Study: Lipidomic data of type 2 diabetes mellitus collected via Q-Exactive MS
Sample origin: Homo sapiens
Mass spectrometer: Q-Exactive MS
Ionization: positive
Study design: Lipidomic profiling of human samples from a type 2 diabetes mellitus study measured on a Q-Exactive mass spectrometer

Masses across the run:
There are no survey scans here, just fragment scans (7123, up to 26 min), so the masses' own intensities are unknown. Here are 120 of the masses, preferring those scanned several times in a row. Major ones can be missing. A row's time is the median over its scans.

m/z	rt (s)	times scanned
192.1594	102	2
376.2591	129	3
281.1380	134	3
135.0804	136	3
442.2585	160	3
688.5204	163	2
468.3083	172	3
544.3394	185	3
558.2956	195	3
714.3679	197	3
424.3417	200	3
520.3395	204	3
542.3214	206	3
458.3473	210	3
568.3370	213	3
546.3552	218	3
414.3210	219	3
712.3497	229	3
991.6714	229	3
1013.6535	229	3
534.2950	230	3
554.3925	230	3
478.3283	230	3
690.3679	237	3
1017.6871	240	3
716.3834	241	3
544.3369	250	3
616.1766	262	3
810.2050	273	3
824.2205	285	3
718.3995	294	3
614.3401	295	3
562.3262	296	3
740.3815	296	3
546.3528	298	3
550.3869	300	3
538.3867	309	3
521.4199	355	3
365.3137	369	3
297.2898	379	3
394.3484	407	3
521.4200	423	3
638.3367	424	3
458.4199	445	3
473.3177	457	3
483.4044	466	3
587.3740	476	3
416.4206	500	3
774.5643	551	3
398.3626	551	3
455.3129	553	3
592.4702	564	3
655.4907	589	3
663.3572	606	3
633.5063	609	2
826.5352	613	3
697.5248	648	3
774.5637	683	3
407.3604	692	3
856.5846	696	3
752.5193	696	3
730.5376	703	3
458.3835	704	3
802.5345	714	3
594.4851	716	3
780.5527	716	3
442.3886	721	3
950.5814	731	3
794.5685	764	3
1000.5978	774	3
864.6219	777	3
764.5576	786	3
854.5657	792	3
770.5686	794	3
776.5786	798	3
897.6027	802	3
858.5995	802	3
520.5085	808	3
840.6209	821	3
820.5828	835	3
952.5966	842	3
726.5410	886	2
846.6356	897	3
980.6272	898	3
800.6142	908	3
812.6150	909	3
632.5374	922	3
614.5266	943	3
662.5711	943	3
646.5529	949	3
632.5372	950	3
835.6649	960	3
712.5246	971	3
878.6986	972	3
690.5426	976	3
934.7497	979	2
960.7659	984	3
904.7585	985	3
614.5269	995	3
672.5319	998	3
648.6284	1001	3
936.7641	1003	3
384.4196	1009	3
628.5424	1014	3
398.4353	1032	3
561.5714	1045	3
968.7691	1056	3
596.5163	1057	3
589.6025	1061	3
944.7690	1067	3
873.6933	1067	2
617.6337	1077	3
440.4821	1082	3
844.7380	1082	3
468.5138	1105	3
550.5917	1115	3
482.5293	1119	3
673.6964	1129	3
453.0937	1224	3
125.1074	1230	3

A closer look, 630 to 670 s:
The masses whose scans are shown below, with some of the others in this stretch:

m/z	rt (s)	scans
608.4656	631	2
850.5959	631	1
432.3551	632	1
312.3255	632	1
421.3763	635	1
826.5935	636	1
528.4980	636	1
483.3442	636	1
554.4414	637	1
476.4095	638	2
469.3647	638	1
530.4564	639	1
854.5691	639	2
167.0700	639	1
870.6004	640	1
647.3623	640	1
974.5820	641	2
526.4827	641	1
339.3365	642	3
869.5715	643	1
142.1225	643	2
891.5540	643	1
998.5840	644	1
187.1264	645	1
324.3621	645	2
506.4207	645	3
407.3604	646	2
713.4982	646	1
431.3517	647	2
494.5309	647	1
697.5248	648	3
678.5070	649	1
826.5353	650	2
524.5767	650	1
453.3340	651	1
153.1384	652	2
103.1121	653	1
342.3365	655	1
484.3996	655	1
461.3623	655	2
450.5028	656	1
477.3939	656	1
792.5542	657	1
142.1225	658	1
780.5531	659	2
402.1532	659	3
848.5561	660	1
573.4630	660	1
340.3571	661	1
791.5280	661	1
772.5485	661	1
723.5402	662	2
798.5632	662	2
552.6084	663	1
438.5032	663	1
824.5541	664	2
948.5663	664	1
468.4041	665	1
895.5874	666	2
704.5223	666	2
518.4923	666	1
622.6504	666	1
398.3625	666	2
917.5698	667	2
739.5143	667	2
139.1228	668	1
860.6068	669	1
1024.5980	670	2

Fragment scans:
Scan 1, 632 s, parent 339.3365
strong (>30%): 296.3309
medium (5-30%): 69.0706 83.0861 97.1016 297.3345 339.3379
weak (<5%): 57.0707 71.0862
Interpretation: Tentatively [(Z)-icos-11-enyl]urea, CCCCCCCCC=CCCCCCCCCCCNC(N)=O or a related isomer (C21H42N2O, [M+H]+). Estimated probability 0.52. Class: Carboximidic acids and derivatives.
Fragment ions:
m/z 57.0707 C4H9+
m/z 69.0706 C5H9+
m/z 71.0862 C5H11+
m/z 83.0861 C6H11+
m/z 97.1016 C7H13+
m/z 296.3309 C20H42N+ (loss of HNCO)
m/z 339.3379 C21H43N2O+ precursor

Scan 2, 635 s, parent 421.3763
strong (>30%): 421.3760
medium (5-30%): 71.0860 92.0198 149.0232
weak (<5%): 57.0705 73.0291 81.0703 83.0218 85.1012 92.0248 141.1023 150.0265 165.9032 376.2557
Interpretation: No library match. No confident formula. Low-mass fragments fit 149.0232 C8H5O3+, 141.1023 C7H13N2O+, 92.0248 C4H2N3+, 85.1012 C6H13+, 81.0703 C6H9+, 73.0291 C3H5O2+, 71.0860 C5H11+, 57.0705 C4H9+. Often a marker: 149.0232 (phthalate); isomers are possible.

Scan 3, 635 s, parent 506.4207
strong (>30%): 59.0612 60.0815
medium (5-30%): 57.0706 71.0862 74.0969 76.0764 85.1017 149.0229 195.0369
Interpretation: Ion formula probably C31H56NO4+. The call may need more than this one scan. Estimated probability 0.53.
Fragment ions:
m/z 57.0706 C4H9+
m/z 71.0862 C5H11+
m/z 85.1017 C6H13+
m/z 149.0229 C8H5O3+

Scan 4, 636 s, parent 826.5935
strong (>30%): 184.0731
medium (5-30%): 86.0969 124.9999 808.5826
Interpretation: Likely formula C46H84NO9P ([M+H]+, ion C46H85NO9P+). Estimated probability 0.86. Class: Glycerophospholipids.
Fragment ions:
m/z 86.0969 C5H12N+
m/z 124.9999 C2H6O4P+
m/z 184.0731 C5H15NO4P+

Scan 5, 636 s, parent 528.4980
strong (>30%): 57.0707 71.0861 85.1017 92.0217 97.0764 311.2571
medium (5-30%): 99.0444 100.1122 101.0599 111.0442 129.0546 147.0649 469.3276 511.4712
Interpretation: Likely formula C32H62O4 ([M+NH4]+, ion C32H66NO4+). Estimated probability 0.76. Class: Fatty Acyls.
Ranked candidates for C32H62O4 [M+NH4]+:
bis(11-methyldodecyl) hexanedioate, CC(C)CCCCCCCCCCOC(=O)CCCCC(=O)OCCCCCCCCCCC(C)C 12%
ditridecyl hexanedioate, CCCCCCCCCCCCCOC(=O)CCCCC(=O)OCCCCCCCCCCCCC 4%
other 84%
Fragment ions:
m/z 57.0707 C4H9+
m/z 71.0861 C5H11+
m/z 85.1017 C6H13+
m/z 99.0444 C5H7O2+
m/z 101.0599 C5H9O2+
m/z 111.0442 C6H7O2+
m/z 129.0546 C6H9O3+
m/z 147.0649 C6H11O4+

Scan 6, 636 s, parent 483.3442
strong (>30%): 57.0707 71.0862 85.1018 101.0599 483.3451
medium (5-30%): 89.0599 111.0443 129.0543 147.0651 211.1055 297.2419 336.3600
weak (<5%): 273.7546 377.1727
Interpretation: Likely formula C29H48O4 ([M+Na]+, ion C29H48NaO4+). Estimated probability 0.87. Class: Benzene and substituted derivatives. Another ion of the same compound would help confirm this.
Fragment ions:
m/z 57.0707 C4H9+
m/z 71.0862 C5H11+
m/z 85.1018 C6H13+
m/z 101.0599 C5H9O2+
m/z 111.0443 C6H7O2+
m/z 129.0543 C6H9O3+
m/z 147.0651 C6H11O4+
m/z 483.3451 C29H48NaO4+ precursor

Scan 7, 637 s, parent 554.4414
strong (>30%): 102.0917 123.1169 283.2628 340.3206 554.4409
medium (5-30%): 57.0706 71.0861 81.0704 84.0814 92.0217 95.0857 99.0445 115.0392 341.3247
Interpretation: Ion formula C32H60NO6+; adduct and structure open.

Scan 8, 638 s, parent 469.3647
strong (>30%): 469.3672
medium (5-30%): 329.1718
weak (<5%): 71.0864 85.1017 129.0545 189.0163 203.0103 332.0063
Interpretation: Ion formula probably C29H50NaO3+. This scan alone may not settle the call.

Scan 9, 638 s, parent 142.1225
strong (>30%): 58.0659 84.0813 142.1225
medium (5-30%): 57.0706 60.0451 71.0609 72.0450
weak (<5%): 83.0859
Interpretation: Likely formula C8H15NO ([M+H]+, ion C8H16NO+). Estimated probability 0.72.
Fragment ions:
m/z 57.0706 C4H9+ (loss of C4H7NO)
m/z 58.0659 C3H8N+ (loss of C5H8O)
m/z 60.0451 C2H6NO+ (loss of C6H10)
m/z 72.0450 C3H6NO+ (loss of C5H10)
m/z 83.0859 C6H11+ (loss of C2H5NO)
m/z 84.0813 C5H10N+ (loss of C3H6O)
m/z 142.1225 C8H16NO+ precursor

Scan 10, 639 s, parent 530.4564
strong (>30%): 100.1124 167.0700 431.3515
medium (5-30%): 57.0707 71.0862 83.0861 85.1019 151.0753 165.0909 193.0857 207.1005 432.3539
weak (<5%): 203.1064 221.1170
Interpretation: Ion formula probably C34H60NO3+. Estimated probability 0.71.
Fragment ions:
m/z 57.0707 C4H9+
m/z 71.0862 C5H11+
m/z 83.0861 C6H11+
m/z 85.1019 C6H13+
m/z 100.1124 C6H14N+
m/z 151.0753 C9H11O2+
m/z 165.0909 C10H13O2+
m/z 167.0700 C9H11O3+
m/z 193.0857 C11H13O3+
m/z 203.1064 C13H15O2+
m/z 221.1170 C13H17O3+

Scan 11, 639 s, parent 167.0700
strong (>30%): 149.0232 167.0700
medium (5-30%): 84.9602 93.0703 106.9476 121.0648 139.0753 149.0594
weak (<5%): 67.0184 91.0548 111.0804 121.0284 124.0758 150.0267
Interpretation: Likely formula C9H10O3 ([M+H]+, ion C9H11O3+).

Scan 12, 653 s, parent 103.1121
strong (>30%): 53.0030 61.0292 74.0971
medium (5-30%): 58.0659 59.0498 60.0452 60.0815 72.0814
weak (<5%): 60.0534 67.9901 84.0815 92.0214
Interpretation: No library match. No confident formula. Low-mass fragments fit 74.0971 C4H12N+, 72.0814 C4H10N+, 60.0815 C3H10N+, 59.0498 C3H7O+.

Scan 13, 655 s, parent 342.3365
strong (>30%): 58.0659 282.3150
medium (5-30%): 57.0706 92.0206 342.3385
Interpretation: Likely formula C21H43NO2 ([M+H]+, ion C21H44NO2+). Estimated probability 0.87.
Fragment ions:
m/z 57.0706 C4H9+
m/z 58.0659 C3H8N+
m/z 342.3385 C21H44NO2+ precursor

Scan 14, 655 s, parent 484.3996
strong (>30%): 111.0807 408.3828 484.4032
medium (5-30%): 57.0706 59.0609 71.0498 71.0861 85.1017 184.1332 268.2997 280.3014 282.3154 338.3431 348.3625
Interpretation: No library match. No confident formula. Losses from the precursor: C6H10O4 to 338.3431. Low-mass fragments fit 111.0807 C7H11O+, 85.1017 C6H13+, 71.0861 C5H11+, 71.0498 C4H7O+, 59.0609 C2H7N2+.

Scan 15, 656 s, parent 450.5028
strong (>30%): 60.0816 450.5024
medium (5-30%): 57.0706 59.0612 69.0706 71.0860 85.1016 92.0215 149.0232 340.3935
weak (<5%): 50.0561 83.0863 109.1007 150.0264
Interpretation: Likely formula C31H64N ([M]+, ion C31H64N+). Estimated probability 0.78. Class: Organonitrogen compounds.
Fragment ions:
m/z 57.0706 C4H9+
m/z 60.0816 C3H10N+
m/z 69.0706 C5H9+
m/z 71.0860 C5H11+
m/z 83.0863 C6H11+
m/z 85.1016 C6H13+
m/z 109.1007 C8H13+
m/z 340.3935 C23H50N+
m/z 450.5024 C31H64N+ precursor

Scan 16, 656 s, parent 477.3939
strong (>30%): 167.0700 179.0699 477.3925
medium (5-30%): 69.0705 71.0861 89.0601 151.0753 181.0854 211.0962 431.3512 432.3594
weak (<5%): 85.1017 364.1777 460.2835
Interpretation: Ion formula probably C30H53O4+. Estimated probability 0.73.
Fragment ions:
m/z 69.0705 C5H9+
m/z 71.0861 C5H11+
m/z 85.1017 C6H13+
m/z 151.0753 C9H11O2+
m/z 167.0700 C9H11O3+
m/z 179.0699 C10H11O3+
m/z 181.0854 C10H13O3+
m/z 211.0962 C11H15O4+
m/z 477.3925 C30H53O4+ precursor

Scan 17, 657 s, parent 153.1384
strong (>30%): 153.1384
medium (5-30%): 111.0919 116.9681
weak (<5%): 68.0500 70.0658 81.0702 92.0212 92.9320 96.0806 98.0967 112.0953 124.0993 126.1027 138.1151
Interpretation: Ion formula C9H17N2+; adduct and structure open. Estimated probability 0.99.
Fragment ions:
m/z 68.0500 C4H6N+ (loss of C5H11N)
m/z 70.0658 C4H8N+ (loss of C5H9N)
m/z 81.0702 C6H9+ (loss of C3H8N2)
m/z 96.0806 C6H10N+ (loss of C3H7N)
m/z 98.0967 C6H12N+ (loss of C3H5N)
m/z 111.0919 C6H11N2+ (loss of C3H6)
m/z 153.1384 C9H17N2+ precursor

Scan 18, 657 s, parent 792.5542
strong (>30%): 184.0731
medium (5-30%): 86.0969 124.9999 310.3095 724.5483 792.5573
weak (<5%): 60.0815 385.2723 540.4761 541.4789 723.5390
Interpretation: Ion formula probably C45H79NO8P+.
Fragment ions:
m/z 60.0815 C3H10N+
m/z 86.0969 C5H12N+
m/z 124.9999 C2H6O4P+
m/z 184.0731 C5H15NO4P+
m/z 385.2723 C18H42O6P+
m/z 792.5573 C45H79NO8P+ precursor

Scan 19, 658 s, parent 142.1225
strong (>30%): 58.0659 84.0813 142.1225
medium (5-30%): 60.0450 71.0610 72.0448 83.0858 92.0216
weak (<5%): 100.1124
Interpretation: Likely formula C8H15NO ([M+H]+, ion C8H16NO+). Estimated probability 0.72.
Fragment ions:
m/z 58.0659 C3H8N+ (loss of C5H8O)
m/z 60.0450 C2H6NO+ (loss of C6H10)
m/z 72.0448 C3H6NO+ (loss of C5H10)
m/z 83.0858 C6H11+ (loss of C2H5NO)
m/z 84.0813 C5H10N+ (loss of C3H6O)
m/z 100.1124 C6H14N+ (loss of C2H2O)
m/z 142.1225 C8H16NO+ precursor

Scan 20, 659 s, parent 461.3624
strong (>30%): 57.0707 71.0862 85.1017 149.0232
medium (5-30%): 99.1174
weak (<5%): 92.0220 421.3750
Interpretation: Tentatively CC(C)CCCCCCCCOC(=O)c1ccccc1C(=O)OCCCCCCCC(C)C or a related isomer (C29H48O4, [M+H]+). Estimated probability 0.51. Class: Benzene and substituted derivatives.
Ranked candidates for C29H48O4 [M+H]+:
CC(C)CCCCCCCCOC(=O)c1ccccc1C(=O)OCCCCCCCC(C)C 16%
1-O-decyl 2-O-undecyl benzene-1,2-dicarboxylate, CCCCCCCCCCCOC(=O)c1ccccc1C(=O)OCCCCCCCCCC 8%
CC(C)CCCCCCCCCCOC(=O)c1ccccc1C(=O)OCCCCCC(C)C 5%
1-O-decyl 2-O-(9-methyldecyl) benzene-1,2-dicarboxylate, CCCCCCCCCCOC(=O)c1ccccc1C(=O)OCCCCCCCCC(C)C 4%
2-O-(8-methylnonyl) 1-O-undecyl benzene-1,2-dicarboxylate, CCCCCCCCCCCOC(=O)c1ccccc1C(=O)OCCCCCCCC(C)C 3%
other 64%
Fragment ions:
m/z 57.0707 C4H9+
m/z 71.0862 C5H11+
m/z 85.1017 C6H13+
m/z 99.1174 C7H15+
m/z 149.0232 C8H5O3+

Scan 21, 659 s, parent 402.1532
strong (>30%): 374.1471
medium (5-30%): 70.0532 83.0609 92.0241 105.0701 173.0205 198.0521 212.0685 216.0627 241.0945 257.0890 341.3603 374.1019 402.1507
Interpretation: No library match. No confident formula. Low-mass fragments fit 105.0701 C8H9+, 92.0241 C4H2N3+, 83.0609 C4H7N2+.

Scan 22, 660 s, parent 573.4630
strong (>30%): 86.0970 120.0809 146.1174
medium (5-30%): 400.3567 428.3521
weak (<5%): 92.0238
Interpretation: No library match. Candidate ion formulas, none certain: C35H61N2O4+ 0.47. Low-mass fragments fit 120.0809 C8H10N+, 86.0970 C5H12N+. Often a marker: 120.0809 (phenylalanine immonium), 86.0970 (leucine or isoleucine immonium); isomers are possible.

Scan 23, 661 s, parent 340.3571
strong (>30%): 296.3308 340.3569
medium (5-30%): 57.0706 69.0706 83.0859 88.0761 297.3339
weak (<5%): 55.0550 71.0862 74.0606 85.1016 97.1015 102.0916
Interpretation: Ion formula C22H46NO+; adduct and structure open.

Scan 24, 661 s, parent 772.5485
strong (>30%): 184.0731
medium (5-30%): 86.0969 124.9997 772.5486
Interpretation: Likely the lipid PC 34:3;O (C42H78NO9P, [M+H]+). Estimated probability 0.87.
Fragment ions:
m/z 86.0969 C5H12N+
m/z 124.9997 C2H6O4P+
m/z 184.0731 C5H15NO4P+
m/z 772.5486 C42H79NO9P+ precursor

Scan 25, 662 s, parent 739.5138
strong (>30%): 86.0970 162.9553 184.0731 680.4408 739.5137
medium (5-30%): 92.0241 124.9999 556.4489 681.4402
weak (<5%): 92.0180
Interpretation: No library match. No confident formula. Low-mass fragments fit 92.0241 C4H2N3+, 86.0970 C5H12N+.

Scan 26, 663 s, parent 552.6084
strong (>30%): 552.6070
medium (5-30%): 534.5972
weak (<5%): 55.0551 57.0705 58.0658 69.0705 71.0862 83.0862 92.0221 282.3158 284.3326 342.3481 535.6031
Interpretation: Likely formula C37H77NO ([M+H]+, ion C37H78NO+). Estimated probability 0.85.
Ranked candidates for C37H77NO [M+H]+:
CCCCCCCCCCCCCCCCCCN(C)CC(O)CCCCCCCCCCCCCCCC (in silico) 12%
other 88%
Fragment ions:
m/z 55.0551 C4H7+
m/z 57.0705 C4H9+
m/z 58.0658 C3H8N+
m/z 69.0705 C5H9+
m/z 71.0862 C5H11+
m/z 83.0862 C6H11+
m/z 282.3158 C19H40N+
m/z 284.3326 C19H42N+
m/z 534.5972 C37H76N+ (loss of H2O)
m/z 552.6070 C37H78NO+ precursor

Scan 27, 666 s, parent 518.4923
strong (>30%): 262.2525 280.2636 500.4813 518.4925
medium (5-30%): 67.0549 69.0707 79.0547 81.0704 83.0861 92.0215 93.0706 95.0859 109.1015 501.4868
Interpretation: Ion formula C34H64NO2+; adduct and structure open. Estimated probability 0.99.
Fragment ions:
m/z 67.0549 C5H7+
m/z 69.0707 C5H9+
m/z 79.0547 C6H7+
m/z 81.0704 C6H9+
m/z 83.0861 C6H11+
m/z 93.0706 C7H9+
m/z 95.0859 C7H11+
m/z 109.1015 C8H13+
m/z 280.2636 C18H34NO+
m/z 518.4925 C34H64NO2+ precursor

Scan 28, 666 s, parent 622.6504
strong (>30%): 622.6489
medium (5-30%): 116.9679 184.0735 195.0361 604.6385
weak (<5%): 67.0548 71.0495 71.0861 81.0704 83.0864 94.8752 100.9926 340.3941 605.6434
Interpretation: Ion formula probably C41H84NO2+.

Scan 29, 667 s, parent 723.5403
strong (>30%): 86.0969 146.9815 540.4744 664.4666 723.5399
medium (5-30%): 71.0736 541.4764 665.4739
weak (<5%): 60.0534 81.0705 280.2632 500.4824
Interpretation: Ion formula C39H77N2NaO6P+; adduct and structure open.

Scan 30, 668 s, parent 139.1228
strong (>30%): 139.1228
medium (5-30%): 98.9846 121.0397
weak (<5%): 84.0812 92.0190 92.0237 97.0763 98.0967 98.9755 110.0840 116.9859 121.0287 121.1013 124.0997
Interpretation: Ion formula probably C8H15N2+. The call may need more than this one scan.

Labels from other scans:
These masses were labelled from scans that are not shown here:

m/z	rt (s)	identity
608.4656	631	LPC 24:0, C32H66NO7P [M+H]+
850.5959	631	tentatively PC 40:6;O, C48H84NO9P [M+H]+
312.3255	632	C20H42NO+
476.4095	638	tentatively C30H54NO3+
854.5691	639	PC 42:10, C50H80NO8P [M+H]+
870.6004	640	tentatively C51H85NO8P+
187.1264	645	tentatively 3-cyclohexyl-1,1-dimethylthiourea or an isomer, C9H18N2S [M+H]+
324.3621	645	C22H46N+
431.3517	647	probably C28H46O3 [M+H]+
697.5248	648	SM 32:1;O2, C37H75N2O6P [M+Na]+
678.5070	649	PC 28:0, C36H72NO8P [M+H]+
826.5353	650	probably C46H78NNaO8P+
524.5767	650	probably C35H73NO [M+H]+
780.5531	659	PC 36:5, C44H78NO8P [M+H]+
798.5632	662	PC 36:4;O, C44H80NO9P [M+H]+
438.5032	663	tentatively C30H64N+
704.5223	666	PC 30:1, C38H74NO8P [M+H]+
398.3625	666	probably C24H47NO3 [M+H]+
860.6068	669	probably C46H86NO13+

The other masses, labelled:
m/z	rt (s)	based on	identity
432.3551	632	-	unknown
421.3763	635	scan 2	unknown
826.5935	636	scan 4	probably C46H84NO9P [M+H]+
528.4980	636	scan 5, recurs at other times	probably C32H62O4 [M+NH4]+ (perhaps background, or a peak's tail)
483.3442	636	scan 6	probably C29H48O4 [M+Na]+
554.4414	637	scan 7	probably C32H60NO6+
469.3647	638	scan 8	tentatively C29H50NaO3+
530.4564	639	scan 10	tentatively C34H60NO3+
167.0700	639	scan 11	probably C9H10O3 [M+H]+
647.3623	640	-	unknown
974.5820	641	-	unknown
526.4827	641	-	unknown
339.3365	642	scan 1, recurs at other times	tentatively [(Z)-icos-11-enyl]urea or an isomer, C21H42N2O [M+H]+ (perhaps background, or a peak's tail)
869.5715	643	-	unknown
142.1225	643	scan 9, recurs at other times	probably C8H15NO [M+H]+ (perhaps background, or a peak's tail)
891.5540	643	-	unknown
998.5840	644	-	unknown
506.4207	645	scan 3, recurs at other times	tentatively C31H56NO4+ (perhaps background, or a peak's tail)
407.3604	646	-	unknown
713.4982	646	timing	probably [M+K]+ of the molecule that gives 697.5248 (SM 32:1;O2)
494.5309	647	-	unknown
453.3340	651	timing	probably [M+Na]+ of the molecule that gives 431.3517 (C28H46O3)
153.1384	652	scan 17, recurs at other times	C9H17N2+ (perhaps background, or a peak's tail)
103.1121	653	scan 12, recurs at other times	unknown (perhaps background, or a peak's tail)
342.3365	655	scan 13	probably C21H43NO2 [M+H]+
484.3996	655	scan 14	unknown
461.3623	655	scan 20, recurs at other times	tentatively CC(C)CCCCCCCCOC(=O)c1ccccc1C(=O)OCCCCCCCC(C)C or an isomer, C29H48O4 [M+H]+, usually a lab contaminant (perhaps background, or a peak's tail)
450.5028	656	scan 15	probably C31H64N [M]+
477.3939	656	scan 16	tentatively C30H53O4+
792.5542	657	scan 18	tentatively C45H79NO8P+
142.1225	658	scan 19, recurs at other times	probably C8H15NO [M+H]+ (perhaps background, or a peak's tail)
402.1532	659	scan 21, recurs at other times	unknown (perhaps background, or a peak's tail)
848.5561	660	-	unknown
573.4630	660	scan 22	unknown
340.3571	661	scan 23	probably C22H46NO+
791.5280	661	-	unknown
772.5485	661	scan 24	likely PC 34:3;O, C42H78NO9P [M+H]+
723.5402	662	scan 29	probably C39H77N2NaO6P+
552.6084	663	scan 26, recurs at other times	probably C37H77NO [M+H]+ (perhaps background, or a peak's tail)
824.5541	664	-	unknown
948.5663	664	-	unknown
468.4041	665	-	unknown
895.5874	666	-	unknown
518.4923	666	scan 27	C34H64NO2+
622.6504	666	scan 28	tentatively C41H84NO2+
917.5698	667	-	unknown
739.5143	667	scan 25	unknown
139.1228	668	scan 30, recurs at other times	tentatively C8H15N2+ (perhaps background, or a peak's tail)
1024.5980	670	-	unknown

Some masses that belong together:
- At 647 s, 2 masses probably come from one molecule, C28H46O3: 431.3517 [M+H]+ and 453.3340 [M+Na]+.
- At 648 s, 2 masses probably come from one molecule, SM 32:1;O2 (C37H75N2O6P): 697.5248 [M+Na]+ and 713.4982 [M+K]+.